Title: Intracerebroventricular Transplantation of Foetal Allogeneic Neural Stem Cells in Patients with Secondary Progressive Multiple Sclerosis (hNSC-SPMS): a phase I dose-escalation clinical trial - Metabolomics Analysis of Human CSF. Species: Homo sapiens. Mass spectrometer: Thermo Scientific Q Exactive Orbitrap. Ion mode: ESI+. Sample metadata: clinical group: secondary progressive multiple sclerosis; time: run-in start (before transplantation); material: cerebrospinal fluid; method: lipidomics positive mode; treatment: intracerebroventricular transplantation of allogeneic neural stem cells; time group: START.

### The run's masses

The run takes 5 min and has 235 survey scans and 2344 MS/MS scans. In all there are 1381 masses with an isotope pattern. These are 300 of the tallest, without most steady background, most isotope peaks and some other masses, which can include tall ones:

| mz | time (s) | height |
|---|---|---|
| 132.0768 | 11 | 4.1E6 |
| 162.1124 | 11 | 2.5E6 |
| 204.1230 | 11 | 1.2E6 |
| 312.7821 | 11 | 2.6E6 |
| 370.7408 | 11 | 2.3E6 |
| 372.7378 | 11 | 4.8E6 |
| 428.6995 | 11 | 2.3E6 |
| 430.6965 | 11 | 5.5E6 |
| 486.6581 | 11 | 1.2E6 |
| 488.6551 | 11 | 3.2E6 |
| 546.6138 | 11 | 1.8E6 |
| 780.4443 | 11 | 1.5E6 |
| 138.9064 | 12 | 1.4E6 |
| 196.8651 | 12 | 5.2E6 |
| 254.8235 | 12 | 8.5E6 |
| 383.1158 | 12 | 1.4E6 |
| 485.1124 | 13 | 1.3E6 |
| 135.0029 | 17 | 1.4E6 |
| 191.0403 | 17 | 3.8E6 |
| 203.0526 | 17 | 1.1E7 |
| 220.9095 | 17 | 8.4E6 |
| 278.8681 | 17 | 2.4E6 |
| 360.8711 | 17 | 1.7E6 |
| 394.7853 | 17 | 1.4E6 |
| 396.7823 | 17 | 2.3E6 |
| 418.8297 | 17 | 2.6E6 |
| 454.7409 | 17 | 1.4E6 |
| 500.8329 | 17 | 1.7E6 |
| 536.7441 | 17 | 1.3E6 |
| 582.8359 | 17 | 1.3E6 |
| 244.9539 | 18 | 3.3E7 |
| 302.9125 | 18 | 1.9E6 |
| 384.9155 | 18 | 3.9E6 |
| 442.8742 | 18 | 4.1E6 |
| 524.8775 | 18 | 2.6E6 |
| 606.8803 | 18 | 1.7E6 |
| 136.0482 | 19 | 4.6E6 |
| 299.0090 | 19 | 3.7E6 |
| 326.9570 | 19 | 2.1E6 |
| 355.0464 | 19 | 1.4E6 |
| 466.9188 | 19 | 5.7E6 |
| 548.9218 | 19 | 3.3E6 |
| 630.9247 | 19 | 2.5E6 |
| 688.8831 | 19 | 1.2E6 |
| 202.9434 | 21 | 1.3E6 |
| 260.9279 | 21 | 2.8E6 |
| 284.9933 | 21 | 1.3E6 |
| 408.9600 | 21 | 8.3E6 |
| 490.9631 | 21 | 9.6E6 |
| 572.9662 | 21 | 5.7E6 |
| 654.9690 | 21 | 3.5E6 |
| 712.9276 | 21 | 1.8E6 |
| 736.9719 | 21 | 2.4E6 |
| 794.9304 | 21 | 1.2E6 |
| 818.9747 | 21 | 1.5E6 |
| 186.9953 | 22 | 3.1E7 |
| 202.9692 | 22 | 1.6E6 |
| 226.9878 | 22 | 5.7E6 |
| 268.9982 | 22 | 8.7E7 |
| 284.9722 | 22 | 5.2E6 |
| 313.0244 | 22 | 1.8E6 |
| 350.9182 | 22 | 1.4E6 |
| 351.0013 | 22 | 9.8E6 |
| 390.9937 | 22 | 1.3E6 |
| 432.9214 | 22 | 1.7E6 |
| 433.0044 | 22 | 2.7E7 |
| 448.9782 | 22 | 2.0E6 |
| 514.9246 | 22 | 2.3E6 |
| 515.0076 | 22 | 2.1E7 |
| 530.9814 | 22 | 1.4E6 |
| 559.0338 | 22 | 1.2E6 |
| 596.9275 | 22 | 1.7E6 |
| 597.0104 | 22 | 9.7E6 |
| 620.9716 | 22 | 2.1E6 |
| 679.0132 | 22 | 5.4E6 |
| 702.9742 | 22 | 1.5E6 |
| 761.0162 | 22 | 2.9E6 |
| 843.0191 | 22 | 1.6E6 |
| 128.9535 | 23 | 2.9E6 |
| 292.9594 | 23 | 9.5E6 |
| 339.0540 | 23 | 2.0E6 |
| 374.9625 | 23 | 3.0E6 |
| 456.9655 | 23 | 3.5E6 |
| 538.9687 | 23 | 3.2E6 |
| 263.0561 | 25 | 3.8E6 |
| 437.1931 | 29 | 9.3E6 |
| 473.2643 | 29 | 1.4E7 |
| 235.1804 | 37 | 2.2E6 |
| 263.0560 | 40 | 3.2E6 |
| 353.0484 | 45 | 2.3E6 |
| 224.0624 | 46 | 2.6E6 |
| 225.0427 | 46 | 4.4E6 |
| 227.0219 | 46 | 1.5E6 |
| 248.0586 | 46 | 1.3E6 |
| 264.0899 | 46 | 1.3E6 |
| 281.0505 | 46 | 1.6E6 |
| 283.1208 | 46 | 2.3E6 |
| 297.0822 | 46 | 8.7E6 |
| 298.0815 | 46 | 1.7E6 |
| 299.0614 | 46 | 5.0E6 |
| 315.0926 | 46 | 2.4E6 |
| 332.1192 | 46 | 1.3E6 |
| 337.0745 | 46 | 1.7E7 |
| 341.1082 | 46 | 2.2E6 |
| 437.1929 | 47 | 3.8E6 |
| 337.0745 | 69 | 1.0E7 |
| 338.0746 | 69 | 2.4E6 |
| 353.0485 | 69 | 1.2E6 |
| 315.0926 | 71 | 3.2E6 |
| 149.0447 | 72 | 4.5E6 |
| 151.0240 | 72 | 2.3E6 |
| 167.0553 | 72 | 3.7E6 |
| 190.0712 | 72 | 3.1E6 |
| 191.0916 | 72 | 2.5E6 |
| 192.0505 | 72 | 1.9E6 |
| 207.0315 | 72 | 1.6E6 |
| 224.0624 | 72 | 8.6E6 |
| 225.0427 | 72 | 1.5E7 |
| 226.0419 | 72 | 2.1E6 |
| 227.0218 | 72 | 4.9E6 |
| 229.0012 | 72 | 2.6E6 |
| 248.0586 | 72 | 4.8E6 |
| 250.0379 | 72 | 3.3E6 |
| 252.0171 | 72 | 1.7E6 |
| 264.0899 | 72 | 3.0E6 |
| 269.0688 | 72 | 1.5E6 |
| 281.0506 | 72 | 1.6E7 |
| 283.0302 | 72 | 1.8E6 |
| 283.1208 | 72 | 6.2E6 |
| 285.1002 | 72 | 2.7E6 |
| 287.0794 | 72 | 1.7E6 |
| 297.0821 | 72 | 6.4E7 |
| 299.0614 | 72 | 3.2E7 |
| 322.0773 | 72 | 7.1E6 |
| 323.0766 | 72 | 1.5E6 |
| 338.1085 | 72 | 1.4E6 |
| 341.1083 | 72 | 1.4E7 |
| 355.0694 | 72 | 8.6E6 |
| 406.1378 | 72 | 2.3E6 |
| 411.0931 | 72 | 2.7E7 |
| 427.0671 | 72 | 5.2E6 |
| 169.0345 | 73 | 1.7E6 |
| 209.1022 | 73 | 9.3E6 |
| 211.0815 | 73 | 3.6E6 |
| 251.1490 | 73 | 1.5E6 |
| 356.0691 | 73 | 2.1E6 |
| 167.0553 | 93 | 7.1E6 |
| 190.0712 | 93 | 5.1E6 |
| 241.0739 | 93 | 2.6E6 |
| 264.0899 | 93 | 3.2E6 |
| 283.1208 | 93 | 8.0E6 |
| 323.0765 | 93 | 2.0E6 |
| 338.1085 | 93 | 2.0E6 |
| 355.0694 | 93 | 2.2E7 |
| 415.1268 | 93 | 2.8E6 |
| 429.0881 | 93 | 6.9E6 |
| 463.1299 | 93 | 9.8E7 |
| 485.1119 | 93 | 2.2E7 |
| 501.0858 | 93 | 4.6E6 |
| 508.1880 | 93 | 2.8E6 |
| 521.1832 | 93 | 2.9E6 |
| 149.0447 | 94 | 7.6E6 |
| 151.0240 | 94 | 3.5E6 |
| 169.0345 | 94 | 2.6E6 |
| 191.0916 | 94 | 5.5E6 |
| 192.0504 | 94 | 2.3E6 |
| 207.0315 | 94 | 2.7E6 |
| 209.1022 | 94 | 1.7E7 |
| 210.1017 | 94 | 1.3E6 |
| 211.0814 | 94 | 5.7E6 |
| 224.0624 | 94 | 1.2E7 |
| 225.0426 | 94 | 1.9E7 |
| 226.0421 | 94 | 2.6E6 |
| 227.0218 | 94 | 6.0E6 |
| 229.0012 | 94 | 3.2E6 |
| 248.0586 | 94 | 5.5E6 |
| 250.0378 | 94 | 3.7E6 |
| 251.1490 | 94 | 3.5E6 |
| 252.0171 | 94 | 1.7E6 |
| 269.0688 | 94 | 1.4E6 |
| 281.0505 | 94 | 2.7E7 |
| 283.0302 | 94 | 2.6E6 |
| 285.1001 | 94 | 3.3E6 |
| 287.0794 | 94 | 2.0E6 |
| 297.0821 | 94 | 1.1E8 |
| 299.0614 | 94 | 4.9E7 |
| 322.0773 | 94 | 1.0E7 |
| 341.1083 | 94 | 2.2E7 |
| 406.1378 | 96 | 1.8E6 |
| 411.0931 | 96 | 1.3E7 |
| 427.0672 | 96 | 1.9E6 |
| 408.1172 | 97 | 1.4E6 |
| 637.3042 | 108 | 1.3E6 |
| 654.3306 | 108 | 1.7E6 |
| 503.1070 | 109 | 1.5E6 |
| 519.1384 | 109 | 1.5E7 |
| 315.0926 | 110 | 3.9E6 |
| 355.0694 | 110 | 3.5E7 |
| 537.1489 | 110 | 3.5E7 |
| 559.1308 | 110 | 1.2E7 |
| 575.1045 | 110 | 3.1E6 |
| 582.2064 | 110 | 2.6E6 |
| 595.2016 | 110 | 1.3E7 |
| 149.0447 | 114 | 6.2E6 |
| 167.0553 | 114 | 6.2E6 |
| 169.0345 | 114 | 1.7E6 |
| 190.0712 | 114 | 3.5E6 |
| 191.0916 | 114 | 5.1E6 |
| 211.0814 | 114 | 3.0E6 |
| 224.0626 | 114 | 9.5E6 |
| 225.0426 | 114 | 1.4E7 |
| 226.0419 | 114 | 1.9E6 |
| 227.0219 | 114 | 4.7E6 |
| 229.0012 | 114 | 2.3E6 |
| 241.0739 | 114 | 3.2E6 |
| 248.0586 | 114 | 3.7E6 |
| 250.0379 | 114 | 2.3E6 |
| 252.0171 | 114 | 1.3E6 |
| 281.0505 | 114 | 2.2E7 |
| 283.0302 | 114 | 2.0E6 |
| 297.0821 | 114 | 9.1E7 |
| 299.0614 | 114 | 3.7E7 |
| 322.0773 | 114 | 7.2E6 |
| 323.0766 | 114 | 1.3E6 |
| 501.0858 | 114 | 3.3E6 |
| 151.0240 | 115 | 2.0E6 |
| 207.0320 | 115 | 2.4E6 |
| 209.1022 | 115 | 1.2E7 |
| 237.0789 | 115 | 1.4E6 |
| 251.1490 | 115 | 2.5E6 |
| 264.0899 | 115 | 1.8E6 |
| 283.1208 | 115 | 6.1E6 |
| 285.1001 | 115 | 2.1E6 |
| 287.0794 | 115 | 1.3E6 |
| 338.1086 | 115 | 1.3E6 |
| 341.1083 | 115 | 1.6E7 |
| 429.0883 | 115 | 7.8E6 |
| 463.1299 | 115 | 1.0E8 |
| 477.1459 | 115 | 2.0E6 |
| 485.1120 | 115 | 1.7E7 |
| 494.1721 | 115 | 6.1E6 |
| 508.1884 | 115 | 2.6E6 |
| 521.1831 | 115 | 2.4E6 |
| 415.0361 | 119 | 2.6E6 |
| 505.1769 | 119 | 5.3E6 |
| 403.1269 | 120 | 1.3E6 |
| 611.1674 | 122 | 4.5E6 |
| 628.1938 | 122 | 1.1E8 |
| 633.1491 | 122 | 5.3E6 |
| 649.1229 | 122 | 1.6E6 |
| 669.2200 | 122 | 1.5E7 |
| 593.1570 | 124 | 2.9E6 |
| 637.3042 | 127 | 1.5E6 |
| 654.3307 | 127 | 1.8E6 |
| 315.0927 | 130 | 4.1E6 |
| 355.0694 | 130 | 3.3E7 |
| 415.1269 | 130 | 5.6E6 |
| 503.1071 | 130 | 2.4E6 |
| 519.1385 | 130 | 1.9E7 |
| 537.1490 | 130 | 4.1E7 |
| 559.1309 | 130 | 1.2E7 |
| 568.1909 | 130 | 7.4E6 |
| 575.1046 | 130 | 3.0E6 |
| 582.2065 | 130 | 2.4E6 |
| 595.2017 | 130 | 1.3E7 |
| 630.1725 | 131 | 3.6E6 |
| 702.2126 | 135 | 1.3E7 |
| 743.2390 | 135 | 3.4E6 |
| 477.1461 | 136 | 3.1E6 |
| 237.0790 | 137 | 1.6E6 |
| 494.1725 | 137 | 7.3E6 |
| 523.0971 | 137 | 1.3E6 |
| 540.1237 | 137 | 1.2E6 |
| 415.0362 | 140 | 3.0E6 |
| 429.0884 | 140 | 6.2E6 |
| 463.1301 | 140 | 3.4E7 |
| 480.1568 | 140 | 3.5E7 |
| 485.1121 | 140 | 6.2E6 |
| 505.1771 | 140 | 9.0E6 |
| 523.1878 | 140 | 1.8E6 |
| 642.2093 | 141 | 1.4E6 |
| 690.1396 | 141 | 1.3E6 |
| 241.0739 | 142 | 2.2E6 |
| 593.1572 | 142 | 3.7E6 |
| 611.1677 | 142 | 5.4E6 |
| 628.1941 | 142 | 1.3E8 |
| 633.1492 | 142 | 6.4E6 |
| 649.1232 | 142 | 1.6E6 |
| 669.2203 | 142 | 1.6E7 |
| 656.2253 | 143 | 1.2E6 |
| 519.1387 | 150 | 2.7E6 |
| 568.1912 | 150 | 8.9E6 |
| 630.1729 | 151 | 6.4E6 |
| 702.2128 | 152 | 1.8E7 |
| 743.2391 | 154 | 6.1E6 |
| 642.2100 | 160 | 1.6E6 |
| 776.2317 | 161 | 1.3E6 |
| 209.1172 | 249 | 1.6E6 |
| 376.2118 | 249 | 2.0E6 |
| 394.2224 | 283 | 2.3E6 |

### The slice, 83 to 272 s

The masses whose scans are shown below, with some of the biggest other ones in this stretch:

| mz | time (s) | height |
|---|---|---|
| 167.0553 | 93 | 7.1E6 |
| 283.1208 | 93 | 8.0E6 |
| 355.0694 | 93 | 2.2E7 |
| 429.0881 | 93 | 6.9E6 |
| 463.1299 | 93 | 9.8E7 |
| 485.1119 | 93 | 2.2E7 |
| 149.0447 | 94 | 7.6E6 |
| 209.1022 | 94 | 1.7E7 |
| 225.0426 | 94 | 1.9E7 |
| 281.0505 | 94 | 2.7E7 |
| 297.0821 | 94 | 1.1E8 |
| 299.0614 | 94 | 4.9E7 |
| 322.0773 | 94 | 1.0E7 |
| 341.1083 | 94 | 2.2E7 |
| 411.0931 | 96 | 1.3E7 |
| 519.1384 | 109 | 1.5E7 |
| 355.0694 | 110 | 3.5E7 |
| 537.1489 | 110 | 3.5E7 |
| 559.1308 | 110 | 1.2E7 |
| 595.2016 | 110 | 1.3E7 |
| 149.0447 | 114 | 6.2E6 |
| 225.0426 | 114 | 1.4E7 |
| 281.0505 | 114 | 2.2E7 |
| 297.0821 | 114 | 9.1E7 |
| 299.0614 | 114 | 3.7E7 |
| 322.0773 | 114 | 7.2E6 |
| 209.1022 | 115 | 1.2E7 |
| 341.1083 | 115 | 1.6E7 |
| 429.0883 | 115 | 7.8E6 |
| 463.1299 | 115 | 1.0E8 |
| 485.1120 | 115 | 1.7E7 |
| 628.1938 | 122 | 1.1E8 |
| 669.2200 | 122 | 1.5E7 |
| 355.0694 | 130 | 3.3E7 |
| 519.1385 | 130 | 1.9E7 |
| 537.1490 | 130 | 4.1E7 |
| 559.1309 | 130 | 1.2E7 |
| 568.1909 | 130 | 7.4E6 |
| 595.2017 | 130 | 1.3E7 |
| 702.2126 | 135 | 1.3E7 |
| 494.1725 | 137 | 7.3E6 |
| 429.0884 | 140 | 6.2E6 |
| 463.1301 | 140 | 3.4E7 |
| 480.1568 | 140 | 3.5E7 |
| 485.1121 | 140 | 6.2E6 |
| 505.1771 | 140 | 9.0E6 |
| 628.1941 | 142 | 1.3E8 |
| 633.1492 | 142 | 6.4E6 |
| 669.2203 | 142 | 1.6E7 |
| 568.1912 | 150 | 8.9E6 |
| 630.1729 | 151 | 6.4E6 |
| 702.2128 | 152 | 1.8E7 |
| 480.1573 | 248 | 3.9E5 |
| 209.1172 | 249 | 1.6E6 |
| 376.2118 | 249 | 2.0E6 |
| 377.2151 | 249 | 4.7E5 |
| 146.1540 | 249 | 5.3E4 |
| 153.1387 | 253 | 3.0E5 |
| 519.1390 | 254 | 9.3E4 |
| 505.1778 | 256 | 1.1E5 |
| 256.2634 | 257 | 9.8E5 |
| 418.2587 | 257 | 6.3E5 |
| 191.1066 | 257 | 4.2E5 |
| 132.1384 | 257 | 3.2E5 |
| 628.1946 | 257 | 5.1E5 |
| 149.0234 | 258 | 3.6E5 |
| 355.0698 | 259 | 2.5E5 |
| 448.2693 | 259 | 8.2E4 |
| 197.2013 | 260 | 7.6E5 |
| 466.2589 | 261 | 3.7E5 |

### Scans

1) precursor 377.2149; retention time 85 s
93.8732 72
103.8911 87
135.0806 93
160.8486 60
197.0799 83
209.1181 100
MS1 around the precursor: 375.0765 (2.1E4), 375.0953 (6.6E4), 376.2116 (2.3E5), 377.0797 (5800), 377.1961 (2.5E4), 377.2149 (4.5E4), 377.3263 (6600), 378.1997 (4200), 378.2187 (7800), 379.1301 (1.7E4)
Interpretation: The ion is C21H30NO5+. What was isolated is the M+1 isotope of that ion.

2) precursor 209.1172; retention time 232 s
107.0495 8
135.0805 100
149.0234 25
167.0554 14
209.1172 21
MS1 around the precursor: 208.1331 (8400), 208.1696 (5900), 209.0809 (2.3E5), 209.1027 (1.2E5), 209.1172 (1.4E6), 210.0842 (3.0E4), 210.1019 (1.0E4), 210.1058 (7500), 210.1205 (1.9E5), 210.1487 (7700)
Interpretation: The ion is C12H17O3+. Possibly formed in the source. Estimated probability 0.99.

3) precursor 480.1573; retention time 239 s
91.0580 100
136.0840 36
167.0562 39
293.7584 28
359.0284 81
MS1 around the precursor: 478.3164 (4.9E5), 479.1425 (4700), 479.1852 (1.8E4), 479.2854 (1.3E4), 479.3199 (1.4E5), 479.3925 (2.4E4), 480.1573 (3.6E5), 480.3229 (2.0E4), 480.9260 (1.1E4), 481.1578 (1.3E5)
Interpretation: Reads as siloxane background ion. Estimated probability 0.95.

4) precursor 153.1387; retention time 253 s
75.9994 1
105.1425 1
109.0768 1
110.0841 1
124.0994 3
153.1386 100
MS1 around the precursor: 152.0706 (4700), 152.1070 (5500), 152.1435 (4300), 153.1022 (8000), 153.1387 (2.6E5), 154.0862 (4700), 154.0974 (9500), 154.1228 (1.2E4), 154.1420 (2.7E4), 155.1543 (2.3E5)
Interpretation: The ion is C9H17N2+. Estimated probability 0.98.

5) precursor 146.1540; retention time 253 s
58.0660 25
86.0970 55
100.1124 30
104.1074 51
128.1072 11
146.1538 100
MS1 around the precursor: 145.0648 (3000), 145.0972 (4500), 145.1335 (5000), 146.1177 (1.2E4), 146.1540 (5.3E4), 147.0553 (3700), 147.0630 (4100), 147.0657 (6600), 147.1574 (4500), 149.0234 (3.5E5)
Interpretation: C8H20NO+; most likely C8H19NO as [M+H]+. No structure assigned. Estimated probability 0.90. Class: Organonitrogen compounds.
Chance of each structure for C8H19NO [M+H]+:
N-ethyl-N-propylpropan-1-amine oxide, CCC[N+]([O-])(CC)CCC: 31%
CCCC[N+](C)([O-])CCC (in silico): 6%
none of these: 63%

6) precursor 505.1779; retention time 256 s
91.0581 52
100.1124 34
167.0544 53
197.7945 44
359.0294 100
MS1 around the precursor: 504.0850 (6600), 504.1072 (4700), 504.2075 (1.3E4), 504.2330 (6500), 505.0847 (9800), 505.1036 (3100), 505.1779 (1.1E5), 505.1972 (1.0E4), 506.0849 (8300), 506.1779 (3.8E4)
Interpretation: Reads as siloxane background ion. Estimated probability 0.95.

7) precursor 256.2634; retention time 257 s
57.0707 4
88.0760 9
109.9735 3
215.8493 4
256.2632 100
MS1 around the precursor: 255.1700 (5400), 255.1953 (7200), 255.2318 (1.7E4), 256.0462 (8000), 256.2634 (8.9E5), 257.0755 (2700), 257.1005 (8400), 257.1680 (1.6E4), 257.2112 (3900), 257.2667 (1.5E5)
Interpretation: C16H34NO+; most likely C16H33NO as [M+H]+. No structure assigned. Estimated probability 0.72.
Chance of each structure for C16H33NO [M+H]+:
4-Dodecylmorpholine, CCCCCCCCCCCCN1CCOCC1: 40%
none of these: 60%

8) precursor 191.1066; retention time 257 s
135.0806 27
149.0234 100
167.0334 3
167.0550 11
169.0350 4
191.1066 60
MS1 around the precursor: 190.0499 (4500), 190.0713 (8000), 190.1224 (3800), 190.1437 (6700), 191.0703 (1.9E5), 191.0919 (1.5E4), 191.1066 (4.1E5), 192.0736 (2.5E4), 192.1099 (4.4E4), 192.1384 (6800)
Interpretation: The ion is C12H15O2+. This ion alone may not settle the call. Much of the strong signal is not assigned to this ion.

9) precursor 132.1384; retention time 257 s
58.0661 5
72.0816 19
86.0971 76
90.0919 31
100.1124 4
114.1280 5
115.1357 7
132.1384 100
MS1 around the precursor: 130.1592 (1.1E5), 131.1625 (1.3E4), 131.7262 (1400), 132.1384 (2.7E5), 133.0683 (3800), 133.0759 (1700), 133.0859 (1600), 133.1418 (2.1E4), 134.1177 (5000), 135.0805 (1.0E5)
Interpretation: The ion is C7H18NO+. Estimated probability 1.00. Class: Organonitrogen compounds.

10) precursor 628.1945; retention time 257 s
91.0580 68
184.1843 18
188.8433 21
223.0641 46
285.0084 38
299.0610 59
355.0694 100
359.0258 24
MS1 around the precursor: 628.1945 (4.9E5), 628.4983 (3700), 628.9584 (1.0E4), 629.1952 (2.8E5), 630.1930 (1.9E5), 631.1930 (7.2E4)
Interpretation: Reads as siloxane background ion. Estimated probability 0.95.

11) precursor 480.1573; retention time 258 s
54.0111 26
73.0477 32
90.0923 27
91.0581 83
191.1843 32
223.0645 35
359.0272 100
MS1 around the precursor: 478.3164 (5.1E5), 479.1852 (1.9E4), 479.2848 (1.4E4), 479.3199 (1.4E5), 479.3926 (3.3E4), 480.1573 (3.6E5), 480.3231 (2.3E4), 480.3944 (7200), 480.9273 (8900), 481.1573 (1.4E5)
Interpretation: Reads as siloxane background ion. Estimated probability 0.95.

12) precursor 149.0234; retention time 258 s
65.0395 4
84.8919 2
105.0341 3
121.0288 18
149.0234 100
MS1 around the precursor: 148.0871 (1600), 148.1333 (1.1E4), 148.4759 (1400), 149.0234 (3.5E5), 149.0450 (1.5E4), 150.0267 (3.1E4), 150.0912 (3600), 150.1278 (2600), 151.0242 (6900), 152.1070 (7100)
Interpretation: The ion is C8H5O3+. Estimated probability 0.99.

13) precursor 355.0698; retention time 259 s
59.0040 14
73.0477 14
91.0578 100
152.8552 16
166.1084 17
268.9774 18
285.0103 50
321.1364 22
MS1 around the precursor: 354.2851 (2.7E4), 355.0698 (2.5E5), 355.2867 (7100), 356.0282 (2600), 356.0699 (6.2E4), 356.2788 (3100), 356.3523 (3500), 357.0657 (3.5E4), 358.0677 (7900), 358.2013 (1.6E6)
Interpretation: Reads as siloxane background ion. Estimated probability 0.95.

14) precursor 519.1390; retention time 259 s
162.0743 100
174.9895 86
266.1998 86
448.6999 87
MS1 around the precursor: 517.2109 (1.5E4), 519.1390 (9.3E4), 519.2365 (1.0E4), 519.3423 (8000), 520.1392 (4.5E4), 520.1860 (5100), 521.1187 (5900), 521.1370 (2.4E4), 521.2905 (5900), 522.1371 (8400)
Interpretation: Reads as siloxane background ion. This scan alone may not settle the call. Estimated probability 0.93.

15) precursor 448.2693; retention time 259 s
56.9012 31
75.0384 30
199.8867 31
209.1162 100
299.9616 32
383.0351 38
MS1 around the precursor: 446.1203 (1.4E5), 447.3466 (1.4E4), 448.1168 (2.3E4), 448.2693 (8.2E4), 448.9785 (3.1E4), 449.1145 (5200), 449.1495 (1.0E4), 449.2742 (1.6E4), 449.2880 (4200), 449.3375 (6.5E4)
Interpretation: Tentative composition C25H38NO6+. This scan alone may not settle the call. Much of the strong signal is not assigned to this ion.

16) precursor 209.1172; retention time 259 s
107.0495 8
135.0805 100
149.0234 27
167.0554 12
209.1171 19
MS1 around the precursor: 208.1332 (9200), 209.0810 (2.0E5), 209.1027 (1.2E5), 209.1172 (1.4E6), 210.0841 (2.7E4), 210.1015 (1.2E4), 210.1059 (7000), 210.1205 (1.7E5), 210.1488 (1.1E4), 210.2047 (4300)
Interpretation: The ion is C12H17O3+. Possibly formed in the source. Estimated probability 0.99.

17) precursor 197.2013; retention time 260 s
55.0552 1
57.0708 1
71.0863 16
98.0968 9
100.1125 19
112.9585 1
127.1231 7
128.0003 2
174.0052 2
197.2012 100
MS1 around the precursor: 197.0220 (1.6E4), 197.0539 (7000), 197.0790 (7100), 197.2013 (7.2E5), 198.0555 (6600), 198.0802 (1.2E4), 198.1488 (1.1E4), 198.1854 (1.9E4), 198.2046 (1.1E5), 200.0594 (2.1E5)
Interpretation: The ion is C12H25N2+. Estimated probability 0.99.

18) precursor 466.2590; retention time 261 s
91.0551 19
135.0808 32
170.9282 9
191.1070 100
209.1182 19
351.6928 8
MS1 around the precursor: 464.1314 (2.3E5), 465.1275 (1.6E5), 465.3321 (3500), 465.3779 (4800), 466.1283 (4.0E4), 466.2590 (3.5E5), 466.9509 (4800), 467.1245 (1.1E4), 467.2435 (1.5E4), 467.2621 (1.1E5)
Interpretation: C28H36NO5+; most likely C28H32O5 as [M+NH4]+. No structure assigned. Estimated probability 0.93. Class: Benzene and substituted derivatives.
Chance of each structure for C28H32O5 [M+NH4]+:
CC(C)(c1ccc(OCC(O)COCc2ccccc2)cc1)c1ccc(OCC2CO2)cc1 (in silico): 19%
none of these: 81%

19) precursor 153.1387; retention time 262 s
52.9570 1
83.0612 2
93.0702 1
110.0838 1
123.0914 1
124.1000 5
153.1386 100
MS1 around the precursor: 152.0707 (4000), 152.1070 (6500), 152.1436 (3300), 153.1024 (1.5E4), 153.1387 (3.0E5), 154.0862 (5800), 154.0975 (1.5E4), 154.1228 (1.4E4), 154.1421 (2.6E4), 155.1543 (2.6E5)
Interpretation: The ion is C9H17N2+. Estimated probability 1.00. Class: Azoles.

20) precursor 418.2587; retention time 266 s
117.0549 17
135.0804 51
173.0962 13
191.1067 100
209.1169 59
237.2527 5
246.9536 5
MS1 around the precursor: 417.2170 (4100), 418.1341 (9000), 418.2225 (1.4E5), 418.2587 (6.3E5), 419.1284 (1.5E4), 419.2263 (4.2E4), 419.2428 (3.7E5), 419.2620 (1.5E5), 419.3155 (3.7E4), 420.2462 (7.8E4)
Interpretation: The ion is C24H36NO5+. Estimated probability 1.00. Class: Benzene and substituted derivatives.

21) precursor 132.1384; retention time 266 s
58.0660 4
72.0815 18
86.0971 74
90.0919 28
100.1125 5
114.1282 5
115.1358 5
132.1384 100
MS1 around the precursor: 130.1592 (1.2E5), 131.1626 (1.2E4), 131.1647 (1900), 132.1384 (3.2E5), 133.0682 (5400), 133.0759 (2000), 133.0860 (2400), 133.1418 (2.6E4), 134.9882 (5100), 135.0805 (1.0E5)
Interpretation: The ion is C7H18NO+. Estimated probability 1.00. Class: Organonitrogen compounds.

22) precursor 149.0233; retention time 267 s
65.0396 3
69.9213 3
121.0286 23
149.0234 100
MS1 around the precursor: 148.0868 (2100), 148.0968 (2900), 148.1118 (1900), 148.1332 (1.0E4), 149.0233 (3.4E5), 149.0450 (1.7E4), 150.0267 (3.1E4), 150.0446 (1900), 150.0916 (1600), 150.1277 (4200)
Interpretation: The ion is C8H5O3+. Estimated probability 0.98.

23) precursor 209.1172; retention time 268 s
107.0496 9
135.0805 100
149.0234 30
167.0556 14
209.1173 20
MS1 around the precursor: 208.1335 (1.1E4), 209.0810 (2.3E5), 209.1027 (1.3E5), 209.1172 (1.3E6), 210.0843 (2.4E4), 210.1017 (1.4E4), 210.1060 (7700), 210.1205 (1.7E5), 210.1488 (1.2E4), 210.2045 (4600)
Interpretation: The ion is C12H17O3+. Possibly formed in the source. Estimated probability 0.99.

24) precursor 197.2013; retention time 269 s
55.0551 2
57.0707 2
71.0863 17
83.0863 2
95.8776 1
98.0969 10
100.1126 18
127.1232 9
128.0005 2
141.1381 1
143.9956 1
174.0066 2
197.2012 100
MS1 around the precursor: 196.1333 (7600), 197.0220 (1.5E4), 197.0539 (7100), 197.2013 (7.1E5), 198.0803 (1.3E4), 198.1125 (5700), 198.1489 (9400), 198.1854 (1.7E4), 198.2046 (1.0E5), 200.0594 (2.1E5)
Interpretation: The ion is C12H25N2+. Estimated probability 0.99.

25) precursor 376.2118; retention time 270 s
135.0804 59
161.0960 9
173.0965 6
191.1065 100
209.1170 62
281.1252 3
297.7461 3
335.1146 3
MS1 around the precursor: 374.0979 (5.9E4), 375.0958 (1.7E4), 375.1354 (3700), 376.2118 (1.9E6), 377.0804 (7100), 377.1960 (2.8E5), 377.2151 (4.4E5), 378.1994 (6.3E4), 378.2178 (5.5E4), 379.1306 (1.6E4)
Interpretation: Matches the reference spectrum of Bisphenol A (2,3-dihydroxypropyl) glycidyl ether. Formula C21H26O5, ion [M+NH4]+, structure CC(C)(c1ccc(OCC(O)CO)cc1)c1ccc(OCC2CO2)cc1.

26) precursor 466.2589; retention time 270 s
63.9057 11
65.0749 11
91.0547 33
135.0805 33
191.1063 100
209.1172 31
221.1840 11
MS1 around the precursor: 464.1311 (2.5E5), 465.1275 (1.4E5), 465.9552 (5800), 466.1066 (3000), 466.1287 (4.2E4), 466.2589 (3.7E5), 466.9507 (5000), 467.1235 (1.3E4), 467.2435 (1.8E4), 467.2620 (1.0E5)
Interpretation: C28H36NO5+; most likely C28H32O5 as [M+NH4]+. No structure assigned. Estimated probability 0.92. Class: Benzene and substituted derivatives.
Chance of each structure for C28H32O5 [M+NH4]+:
CC(C)(c1ccc(OCC(O)COCc2ccccc2)cc1)c1ccc(OCC2CO2)cc1 (in silico): 19%
none of these: 81%

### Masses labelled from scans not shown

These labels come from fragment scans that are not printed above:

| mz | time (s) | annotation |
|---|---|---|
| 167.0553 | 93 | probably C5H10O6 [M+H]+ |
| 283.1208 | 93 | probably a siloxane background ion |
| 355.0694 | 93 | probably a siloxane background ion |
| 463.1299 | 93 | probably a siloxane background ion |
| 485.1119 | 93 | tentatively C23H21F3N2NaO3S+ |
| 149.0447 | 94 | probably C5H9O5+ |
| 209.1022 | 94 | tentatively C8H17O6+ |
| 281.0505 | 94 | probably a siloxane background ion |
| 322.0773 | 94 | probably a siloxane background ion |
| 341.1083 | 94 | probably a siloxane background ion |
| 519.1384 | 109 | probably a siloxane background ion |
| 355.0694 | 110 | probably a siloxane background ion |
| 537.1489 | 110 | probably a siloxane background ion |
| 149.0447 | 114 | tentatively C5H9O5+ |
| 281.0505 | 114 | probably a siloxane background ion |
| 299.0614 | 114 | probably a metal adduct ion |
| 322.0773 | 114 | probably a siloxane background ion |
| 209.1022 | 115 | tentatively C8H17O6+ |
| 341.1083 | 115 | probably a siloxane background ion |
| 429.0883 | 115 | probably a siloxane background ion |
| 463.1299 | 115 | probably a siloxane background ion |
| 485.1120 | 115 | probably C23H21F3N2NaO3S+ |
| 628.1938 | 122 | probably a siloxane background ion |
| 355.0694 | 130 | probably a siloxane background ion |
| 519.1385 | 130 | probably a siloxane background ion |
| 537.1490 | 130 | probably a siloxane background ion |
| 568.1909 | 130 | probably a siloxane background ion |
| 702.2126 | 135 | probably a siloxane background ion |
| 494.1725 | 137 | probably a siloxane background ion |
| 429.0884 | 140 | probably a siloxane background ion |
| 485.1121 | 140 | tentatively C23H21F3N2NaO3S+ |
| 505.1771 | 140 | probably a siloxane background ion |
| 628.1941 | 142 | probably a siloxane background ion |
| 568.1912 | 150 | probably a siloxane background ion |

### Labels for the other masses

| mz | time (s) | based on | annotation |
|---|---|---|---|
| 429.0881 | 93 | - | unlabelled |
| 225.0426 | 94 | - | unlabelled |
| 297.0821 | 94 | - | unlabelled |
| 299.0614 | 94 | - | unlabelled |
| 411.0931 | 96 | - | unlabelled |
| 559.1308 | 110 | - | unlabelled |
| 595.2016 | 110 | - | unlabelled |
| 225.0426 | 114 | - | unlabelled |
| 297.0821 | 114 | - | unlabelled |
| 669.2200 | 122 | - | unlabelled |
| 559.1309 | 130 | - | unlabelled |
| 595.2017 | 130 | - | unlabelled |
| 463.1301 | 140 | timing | probably [M+H]+ of the molecule that gives 485.1121 (tentatively C23H21F3N2O3S) |
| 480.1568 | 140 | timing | probably [M+NH4]+ of the molecule that gives 485.1121 (tentatively C23H21F3N2O3S) |
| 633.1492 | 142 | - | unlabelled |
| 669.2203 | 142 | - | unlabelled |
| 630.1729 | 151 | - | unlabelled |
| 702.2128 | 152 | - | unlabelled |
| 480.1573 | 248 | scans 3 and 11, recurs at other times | probably a siloxane background ion (perhaps background, or a peak's tail) |
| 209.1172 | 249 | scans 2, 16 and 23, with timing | C12H17O3+, probably an in-source fragment of the molecule that gives 376.2118 (C21H26O5), usually a lab contaminant |
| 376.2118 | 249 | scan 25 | putatively Bisphenol A (2,3-dihydroxypropyl) glycidyl ether, C21H26O5 [M+NH4]+, usually a lab contaminant |
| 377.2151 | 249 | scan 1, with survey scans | probably an isotope peak of 376.2118 |
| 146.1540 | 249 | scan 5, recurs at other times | probably C8H19NO [M+H]+ (perhaps background, or a peak's tail) |
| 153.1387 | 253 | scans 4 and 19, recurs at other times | C9H17N2+ (perhaps background, or a peak's tail) |
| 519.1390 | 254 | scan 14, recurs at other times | probably a siloxane background ion (perhaps background, or a peak's tail) |
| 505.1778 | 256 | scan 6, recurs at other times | probably a siloxane background ion (perhaps background, or a peak's tail) |
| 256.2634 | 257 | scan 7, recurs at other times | probably C16H33NO [M+H]+ (perhaps background, or a peak's tail) |
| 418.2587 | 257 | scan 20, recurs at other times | C24H36NO5+ (perhaps background, or a peak's tail) |
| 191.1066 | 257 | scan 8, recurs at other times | probably C12H15O2+ (the spectrum may be mixed) (perhaps background, or a peak's tail) |
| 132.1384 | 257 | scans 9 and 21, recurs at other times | C7H18NO+ (perhaps background, or a peak's tail) |
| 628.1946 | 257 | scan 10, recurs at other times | probably a siloxane background ion (perhaps background, or a peak's tail) |
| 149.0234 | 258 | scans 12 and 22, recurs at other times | C8H5O3+ (perhaps background, or a peak's tail) |
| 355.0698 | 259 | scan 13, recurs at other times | probably a siloxane background ion (perhaps background, or a peak's tail) |
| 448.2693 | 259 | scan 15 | tentatively C25H38NO6+ (the spectrum may be mixed) |
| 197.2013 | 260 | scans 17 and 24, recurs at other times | C12H25N2+ (perhaps background, or a peak's tail) |
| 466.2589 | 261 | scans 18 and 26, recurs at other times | probably C28H32O5 [M+NH4]+ (perhaps background, or a peak's tail) |

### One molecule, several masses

- At 140 s, 3 masses probably come from one molecule, C23H21F3N2O3S: 485.1121 [M+Na]+, 463.1301 [M+H]+ and 480.1568 [M+NH4]+.
- At 249 s, 2 masses probably come from one molecule, putatively Bisphenol A (2,3-dihydroxypropyl) glycidyl ether (C21H26O5), usually a lab contaminant: 376.2118 [M+NH4]+ and 209.1172 fragment.